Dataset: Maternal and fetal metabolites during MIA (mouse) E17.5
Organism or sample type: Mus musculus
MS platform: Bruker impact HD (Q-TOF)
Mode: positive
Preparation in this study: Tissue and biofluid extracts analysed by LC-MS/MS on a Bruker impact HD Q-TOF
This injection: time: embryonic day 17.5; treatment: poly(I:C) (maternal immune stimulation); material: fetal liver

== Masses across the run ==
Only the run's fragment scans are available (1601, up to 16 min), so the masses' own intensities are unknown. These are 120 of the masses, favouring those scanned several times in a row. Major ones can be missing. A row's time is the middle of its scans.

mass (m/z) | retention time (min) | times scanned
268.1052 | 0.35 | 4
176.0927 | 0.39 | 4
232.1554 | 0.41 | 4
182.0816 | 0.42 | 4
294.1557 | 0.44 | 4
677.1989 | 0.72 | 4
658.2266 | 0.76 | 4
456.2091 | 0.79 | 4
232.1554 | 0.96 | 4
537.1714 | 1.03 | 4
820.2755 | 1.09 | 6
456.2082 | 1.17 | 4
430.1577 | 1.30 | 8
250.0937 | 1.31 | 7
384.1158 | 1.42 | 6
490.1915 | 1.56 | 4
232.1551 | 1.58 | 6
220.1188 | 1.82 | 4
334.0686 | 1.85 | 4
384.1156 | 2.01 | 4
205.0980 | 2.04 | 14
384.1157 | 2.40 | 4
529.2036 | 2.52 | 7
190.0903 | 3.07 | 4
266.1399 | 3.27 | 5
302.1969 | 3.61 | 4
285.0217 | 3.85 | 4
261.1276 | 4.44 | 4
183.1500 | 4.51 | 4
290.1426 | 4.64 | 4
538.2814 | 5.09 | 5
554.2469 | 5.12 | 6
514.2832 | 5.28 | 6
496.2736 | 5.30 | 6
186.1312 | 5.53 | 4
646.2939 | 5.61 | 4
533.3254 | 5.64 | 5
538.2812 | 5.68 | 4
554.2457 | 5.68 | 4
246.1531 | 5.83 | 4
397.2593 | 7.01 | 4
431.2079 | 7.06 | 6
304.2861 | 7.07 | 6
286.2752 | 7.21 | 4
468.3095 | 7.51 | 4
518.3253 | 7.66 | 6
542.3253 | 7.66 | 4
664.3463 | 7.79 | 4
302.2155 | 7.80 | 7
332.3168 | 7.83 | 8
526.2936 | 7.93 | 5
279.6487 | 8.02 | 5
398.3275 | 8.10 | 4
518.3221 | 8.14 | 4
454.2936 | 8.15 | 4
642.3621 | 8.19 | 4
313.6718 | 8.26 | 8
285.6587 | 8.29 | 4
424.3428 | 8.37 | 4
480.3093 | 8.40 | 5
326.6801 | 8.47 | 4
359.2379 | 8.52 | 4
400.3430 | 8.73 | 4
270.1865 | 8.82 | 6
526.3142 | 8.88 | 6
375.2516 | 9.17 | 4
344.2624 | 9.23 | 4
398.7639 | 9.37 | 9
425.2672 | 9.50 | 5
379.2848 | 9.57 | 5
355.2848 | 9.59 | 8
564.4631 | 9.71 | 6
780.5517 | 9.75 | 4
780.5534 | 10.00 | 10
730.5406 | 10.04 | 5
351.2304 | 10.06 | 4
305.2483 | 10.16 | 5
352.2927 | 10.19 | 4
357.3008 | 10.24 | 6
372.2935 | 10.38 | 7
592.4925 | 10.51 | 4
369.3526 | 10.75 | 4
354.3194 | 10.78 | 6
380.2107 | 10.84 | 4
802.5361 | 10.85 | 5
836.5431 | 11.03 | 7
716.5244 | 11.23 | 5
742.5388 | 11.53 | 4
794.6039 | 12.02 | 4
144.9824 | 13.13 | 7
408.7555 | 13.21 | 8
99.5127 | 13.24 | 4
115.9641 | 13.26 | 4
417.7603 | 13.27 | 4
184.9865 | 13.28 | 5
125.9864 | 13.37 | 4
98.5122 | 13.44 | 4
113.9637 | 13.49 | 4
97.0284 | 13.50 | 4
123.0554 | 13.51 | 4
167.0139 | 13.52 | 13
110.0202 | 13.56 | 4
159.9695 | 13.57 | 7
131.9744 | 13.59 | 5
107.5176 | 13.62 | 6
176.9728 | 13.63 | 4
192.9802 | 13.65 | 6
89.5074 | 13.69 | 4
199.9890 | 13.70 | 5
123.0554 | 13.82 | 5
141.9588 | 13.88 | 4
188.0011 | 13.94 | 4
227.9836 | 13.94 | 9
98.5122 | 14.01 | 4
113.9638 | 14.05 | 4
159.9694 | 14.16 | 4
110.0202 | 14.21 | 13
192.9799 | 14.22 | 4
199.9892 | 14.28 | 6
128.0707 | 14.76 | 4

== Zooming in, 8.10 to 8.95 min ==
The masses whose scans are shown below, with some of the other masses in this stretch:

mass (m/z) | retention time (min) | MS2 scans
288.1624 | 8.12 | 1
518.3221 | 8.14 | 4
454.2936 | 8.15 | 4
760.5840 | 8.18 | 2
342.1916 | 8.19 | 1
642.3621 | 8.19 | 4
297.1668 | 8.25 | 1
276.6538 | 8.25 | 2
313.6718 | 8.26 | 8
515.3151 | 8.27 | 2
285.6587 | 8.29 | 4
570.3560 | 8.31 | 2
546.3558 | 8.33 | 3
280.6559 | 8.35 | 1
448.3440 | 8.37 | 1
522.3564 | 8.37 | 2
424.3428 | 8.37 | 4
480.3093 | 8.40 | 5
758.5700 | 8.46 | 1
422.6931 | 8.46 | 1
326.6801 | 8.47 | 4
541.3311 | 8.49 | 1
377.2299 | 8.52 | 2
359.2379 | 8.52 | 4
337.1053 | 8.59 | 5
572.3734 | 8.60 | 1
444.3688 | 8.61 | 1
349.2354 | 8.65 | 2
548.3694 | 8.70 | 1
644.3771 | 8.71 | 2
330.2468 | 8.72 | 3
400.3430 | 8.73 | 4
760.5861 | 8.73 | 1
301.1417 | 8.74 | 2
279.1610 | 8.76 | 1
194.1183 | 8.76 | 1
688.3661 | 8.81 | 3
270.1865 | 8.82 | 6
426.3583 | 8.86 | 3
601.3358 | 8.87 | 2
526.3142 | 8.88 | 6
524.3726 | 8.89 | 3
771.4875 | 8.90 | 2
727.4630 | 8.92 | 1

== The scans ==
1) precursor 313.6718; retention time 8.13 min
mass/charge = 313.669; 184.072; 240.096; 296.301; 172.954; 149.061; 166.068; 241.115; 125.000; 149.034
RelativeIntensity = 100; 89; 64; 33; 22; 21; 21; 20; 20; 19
No confident match or formula.

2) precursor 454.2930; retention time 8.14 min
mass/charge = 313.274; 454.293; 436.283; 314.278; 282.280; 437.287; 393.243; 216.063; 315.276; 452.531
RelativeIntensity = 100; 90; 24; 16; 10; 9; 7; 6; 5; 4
[M+H]+ of LPE 16:0, C21H44NO7P (rule-based lipid annotation).
Fragment ions:
- m/z 454.293 precursor
- m/z 436.283 C21H43NO6P+
- m/z 393.243 C19H38O6P+
- m/z 313.274 C19H37O3+
- m/z 282.280 C18H36NO+
- m/z 216.063 C5H15NO6P+

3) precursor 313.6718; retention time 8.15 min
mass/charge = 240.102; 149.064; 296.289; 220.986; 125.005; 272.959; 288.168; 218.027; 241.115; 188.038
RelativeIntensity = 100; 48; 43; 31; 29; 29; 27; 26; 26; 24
Not annotated.

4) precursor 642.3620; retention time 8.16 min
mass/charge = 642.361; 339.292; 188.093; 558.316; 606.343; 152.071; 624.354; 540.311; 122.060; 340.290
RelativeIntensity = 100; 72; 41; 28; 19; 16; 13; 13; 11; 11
Mass differences fit H2O to 624.354, 2 H2O to 606.343. Small ions: 152.071 C8H10NO2+.

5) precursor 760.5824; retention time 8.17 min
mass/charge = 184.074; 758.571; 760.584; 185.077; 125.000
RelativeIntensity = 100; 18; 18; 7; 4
[M+H]+ of PC 34:1, C42H82NO8P (rule-based lipid annotation).
Fragment ions:
- m/z 760.584 precursor
- m/z 184.074 C5H15NO4P+
- m/z 125.000 C2H6O4P+

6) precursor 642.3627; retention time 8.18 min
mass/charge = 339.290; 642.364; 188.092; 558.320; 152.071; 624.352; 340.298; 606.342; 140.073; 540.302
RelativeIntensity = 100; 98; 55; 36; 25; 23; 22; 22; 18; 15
Mass differences fit H2O to 624.352, 2 H2O to 606.342.

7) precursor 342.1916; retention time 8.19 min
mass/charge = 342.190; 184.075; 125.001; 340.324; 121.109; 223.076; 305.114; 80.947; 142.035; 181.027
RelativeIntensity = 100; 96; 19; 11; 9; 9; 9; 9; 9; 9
No confident match or formula.

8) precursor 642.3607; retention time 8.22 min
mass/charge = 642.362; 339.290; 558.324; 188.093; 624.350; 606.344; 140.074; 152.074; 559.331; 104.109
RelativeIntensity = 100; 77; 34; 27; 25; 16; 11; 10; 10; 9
Formula candidates: C27H58NNaO12P+, score 0.35. Mass differences fit H2O to 624.350.

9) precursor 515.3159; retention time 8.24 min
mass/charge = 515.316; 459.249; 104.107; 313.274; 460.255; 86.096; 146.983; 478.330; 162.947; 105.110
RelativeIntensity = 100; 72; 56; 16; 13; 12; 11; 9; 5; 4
Small ions: 104.107 C5H14NO+, 86.096 C5H12N+. Possible markers: 104.107 (choline).

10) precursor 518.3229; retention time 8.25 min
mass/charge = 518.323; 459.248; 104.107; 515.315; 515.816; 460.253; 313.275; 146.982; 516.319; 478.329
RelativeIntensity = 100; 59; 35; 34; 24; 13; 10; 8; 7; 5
Likely the lipid LPC 16:0 (C24H50NO7P, [M+Na]+). Estimated probability 0.89.
Fragment ions:
- m/z 518.323 precursor
- m/z 459.248 C21H41NaO7P+
- m/z 313.275 C19H37O3+
- m/z 146.982 C2H5NaO4P+
- m/z 104.107 C5H14NO+

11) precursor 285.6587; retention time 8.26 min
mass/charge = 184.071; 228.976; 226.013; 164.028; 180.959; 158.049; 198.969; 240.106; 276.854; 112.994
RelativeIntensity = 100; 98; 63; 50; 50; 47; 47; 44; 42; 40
No confident match or formula.

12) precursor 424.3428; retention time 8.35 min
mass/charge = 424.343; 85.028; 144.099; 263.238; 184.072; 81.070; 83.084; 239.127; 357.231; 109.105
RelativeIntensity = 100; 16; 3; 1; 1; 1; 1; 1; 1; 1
The ion is C25H46NO4+. Estimated probability 0.99. Likely class: Fatty Acyls.
Fragment ions:
- m/z 424.343 precursor
- m/z 263.238 C18H31O+
- m/z 239.127 C13H19O4+
- m/z 85.028 C4H5O2+
- m/z 81.070 C6H9+

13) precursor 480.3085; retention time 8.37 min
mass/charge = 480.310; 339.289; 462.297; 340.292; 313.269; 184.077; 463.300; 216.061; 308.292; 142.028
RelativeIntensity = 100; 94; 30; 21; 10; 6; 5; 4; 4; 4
The ion is C23H47NO7P+. Estimated probability 1.00. Likely class: Glycerophospholipids.
Fragment ions:
- m/z 480.310 precursor
- m/z 462.297 C23H45NO6P+
- m/z 339.289 C21H39O3+
- m/z 184.077 C12H10NO+
- m/z 142.028 C2H9NO4P+

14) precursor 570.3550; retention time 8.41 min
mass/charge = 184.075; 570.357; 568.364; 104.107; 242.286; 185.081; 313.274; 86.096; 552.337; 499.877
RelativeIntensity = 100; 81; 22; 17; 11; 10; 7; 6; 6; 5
lysophosphatidylcholine; LPC 22:5; C30H52NO7P; [M+H]+.
Fragment ions:
- m/z 570.357 precursor
- m/z 313.274 C19H37O3+
- m/z 185.081 C9H13O4+
- m/z 104.107 C5H14NO+
- m/z 86.096 C5H12N+

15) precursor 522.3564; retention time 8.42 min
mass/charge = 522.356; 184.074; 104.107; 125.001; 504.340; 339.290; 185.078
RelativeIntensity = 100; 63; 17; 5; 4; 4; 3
Level 3: LPC 18:1 | C26H52NO7P | [M+H]+. The chain is known only by its carbons and double bonds.
Fragment ions:
- m/z 522.356 precursor
- m/z 339.290 C21H39O3+
- m/z 184.074 C5H15NO4P+
- m/z 125.001 C2H6O4P+
- m/z 104.107 C5H14NO+

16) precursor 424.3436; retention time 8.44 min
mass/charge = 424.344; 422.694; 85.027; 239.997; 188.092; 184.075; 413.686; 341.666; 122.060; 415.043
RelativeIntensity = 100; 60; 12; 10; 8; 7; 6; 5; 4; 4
Ion formula probably C25H46NO4+.

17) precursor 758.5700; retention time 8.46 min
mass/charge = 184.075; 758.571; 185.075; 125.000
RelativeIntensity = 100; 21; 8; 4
PC 34:2, C42H80NO8P, [M+H]+; phosphatidylcholine by its class-specific fragments.
Fragment ions:
- m/z 758.571 precursor
- m/z 184.075 C5H15NO4P+

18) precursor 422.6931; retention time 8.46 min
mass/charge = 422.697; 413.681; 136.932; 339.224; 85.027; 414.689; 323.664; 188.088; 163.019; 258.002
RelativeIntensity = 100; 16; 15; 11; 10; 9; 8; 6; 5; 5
No annotation.

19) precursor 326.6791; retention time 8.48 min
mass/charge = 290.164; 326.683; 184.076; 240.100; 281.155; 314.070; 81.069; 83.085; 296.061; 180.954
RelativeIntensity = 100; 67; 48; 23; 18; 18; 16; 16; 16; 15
Small ions: 83.085 C6H11+, 81.069 C6H9+.

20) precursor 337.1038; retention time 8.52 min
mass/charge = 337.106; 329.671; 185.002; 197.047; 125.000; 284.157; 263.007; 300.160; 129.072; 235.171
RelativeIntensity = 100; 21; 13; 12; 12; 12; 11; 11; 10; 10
Unassigned.

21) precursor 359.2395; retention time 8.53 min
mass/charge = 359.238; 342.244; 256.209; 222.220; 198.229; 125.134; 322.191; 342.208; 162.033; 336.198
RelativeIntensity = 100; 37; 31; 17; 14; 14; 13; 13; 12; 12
Small ions: 125.134 C9H17+.

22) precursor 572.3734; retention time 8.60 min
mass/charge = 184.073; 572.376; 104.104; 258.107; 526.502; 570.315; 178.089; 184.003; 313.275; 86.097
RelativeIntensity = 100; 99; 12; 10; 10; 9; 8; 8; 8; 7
Tentatively the lipid LPC 22:4 (C30H54NO7P, [M+H]+). Estimated probability 0.58.
Fragment ions:
- m/z 572.376 precursor
- m/z 313.275 C19H37O3+
- m/z 184.073 C5H15NO4P+
- m/z 86.097 C5H12N+

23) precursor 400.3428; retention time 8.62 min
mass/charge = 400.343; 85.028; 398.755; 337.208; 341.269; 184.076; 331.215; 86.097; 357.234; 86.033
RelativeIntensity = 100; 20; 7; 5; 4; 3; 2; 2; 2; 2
The ion is C23H46NO4+. Estimated probability 1.00. Likely class: Fatty Acyls.
Fragment ions:
- m/z 400.343 precursor
- m/z 341.269 C20H37O4+
- m/z 86.097 C5H12N+
- m/z 85.028 C4H5O2+

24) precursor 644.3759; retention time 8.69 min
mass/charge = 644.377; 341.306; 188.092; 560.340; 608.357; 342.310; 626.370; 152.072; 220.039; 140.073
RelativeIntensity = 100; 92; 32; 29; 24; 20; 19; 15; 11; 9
C29H59NO12P+; most likely C29H58NO12P as [M+H]+. No structure assigned. Estimated probability 0.93. Likely class: Glycerophospholipids.
Fragment ions:
- m/z 644.377 precursor
- m/z 626.370 C29H57NO11P+
- m/z 608.357 C29H55NO10P+
- m/z 341.306 C21H41O3+
- m/z 188.092 C8H14NO4+
- m/z 152.072 C8H10NO2+
Chance of each structure for C29H58NO12P [M+H]+:
- CCCCCCCCCCCCCCCCCC(=O)OCC(O)COP(=O)(O)OCCNCC1(O)OCC(O)C(O)C1O 0.17
- CCCCCCCCCCCCCCCCCC(=O)OC(CO)COP(=O)(O)OCCNCC1(O)OCC(O)C(O)C1O 0.17
- other 0.66

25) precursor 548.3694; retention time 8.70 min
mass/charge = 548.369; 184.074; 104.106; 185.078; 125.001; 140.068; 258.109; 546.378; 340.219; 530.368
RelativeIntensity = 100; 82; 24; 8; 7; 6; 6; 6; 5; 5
Level 3: LPC 20:2 | C28H54NO7P | [M+H]+.
Fragment ions:
- m/z 548.369 precursor
- m/z 258.109 C8H21NO6P+
- m/z 184.074 C5H15NO4P+
- m/z 125.001 C2H6O4P+
- m/z 104.106 C5H14NO+

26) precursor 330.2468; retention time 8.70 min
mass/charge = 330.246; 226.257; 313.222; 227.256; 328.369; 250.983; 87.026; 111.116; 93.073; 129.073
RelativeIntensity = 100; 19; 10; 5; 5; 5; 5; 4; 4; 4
Ion formula probably C18H36NO2S+. A better scan would help confirm this.

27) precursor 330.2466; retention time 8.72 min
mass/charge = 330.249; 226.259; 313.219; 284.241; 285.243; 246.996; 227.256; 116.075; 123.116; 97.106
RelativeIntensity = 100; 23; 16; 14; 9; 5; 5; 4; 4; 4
Ion formula probably C18H36NO2S+. A better scan would help confirm this.

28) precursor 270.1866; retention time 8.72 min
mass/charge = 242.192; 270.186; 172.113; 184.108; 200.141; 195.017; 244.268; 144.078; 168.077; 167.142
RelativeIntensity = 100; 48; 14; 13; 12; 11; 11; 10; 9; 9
Ion formula probably C18H24NO+. A better scan would help confirm this.

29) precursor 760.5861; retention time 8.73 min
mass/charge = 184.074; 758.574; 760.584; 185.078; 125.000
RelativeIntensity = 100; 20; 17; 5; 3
[M+H]+ of PC 34:1, C42H82NO8P (rule-based lipid annotation).
Fragment ions:
- m/z 760.584 precursor
- m/z 184.074 C5H15NO4P+

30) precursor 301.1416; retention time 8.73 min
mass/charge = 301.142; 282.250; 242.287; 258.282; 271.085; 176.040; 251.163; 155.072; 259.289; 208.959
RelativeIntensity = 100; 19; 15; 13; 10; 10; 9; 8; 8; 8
Ion formula probably C16H22NaO4+. This ion alone may not settle the call.

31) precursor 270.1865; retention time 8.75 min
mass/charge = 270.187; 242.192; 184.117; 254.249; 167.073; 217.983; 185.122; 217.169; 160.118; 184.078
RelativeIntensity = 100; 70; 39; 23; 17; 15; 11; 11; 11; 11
Ion formula probably C18H24NO+.

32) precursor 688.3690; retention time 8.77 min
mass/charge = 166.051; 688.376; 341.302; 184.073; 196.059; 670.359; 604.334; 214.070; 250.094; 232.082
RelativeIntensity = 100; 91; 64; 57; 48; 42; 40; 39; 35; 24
Mass differences fit H2O to 670.359.

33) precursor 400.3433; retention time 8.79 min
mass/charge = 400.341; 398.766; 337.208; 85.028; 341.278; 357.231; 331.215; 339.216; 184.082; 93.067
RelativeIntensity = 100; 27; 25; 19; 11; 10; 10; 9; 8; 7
Ion formula probably C23H46NO4+.

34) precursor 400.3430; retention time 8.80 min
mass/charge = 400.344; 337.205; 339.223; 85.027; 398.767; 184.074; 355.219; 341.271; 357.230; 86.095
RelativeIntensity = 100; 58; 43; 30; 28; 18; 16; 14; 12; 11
Mass differences fit C3H9N to 341.271.

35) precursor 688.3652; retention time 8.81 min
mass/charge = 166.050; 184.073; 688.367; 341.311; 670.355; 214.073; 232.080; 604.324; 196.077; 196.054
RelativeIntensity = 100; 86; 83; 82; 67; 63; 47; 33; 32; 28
Mass differences fit H2O to 670.355.

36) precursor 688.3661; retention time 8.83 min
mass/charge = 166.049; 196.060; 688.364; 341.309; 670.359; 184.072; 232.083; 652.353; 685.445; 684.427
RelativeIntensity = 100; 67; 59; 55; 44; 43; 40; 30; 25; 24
No annotation.

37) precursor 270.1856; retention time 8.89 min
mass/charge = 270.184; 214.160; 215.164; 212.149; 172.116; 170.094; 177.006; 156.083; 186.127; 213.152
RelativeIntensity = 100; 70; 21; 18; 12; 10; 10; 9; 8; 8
The ion is C18H24NO+.

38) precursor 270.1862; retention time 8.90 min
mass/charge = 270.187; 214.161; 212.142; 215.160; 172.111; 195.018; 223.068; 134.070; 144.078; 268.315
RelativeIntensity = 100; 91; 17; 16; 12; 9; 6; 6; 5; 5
C18H24NO+; most likely C18H23NO as [M+H]+. No structure assigned. A better scan would help confirm this. Estimated probability 0.77.
Fragment ions:
- m/z 270.187 precursor
- m/z 214.161 C15H20N+

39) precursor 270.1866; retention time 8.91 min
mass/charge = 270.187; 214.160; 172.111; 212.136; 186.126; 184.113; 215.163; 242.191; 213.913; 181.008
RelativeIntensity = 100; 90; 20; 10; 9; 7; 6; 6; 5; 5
C18H24NO+; most likely C18H23NO as [M+H]+. No structure assigned. A better scan would help confirm this. Estimated probability 0.89.
Fragment ions:
- m/z 270.187 precursor
- m/z 242.191 C17H24N+
- m/z 214.160 C15H20N+
- m/z 184.113 C13H14N+

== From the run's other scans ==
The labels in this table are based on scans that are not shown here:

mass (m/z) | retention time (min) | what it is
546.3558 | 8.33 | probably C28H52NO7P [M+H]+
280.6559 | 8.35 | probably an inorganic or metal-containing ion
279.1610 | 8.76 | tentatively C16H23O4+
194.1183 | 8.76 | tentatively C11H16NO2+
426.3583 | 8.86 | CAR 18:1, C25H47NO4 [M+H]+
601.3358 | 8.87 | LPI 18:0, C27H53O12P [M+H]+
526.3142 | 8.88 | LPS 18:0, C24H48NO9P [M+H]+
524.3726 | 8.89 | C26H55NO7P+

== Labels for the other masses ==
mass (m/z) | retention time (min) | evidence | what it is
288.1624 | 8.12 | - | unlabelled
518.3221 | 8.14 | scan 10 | likely LPC 16:0, C24H50NO7P [M+Na]+
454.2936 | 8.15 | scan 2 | LPE 16:0, C21H44NO7P [M+H]+
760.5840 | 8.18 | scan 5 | PC 34:1, C42H82NO8P [M+H]+
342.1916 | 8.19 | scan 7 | unlabelled
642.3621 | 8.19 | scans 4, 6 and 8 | unlabelled
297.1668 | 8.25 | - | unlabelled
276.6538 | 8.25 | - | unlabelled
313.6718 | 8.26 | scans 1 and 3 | unlabelled
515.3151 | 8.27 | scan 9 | unlabelled
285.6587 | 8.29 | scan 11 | unlabelled
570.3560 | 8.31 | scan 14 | LPC 22:5, C30H52NO7P [M+H]+
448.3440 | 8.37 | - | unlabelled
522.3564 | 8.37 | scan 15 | LPC 18:1, C26H52NO7P [M+H]+
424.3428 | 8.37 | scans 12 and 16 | C25H46NO4+
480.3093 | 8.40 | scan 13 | C23H47NO7P+
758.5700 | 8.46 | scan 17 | PC 34:2, C42H80NO8P [M+H]+
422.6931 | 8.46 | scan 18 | unlabelled
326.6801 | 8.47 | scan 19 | unlabelled
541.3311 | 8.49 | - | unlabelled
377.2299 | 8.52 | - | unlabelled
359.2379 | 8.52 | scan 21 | unlabelled
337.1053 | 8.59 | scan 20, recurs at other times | unlabelled (perhaps background, or a peak's tail)
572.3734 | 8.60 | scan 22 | tentatively LPC 22:4, C30H54NO7P [M+H]+
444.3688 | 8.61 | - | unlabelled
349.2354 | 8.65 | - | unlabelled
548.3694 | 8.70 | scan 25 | LPC 20:2, C28H54NO7P [M+H]+
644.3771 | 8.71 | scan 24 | probably C29H58NO12P [M+H]+
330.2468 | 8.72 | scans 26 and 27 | tentatively C18H36NO2S+
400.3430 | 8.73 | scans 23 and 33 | C23H46NO4+
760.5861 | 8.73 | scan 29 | PC 34:1, C42H82NO8P [M+H]+
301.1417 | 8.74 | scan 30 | tentatively C16H22NaO4+
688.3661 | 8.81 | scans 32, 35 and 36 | unlabelled
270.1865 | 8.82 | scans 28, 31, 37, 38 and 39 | probably C18H23NO [M+H]+
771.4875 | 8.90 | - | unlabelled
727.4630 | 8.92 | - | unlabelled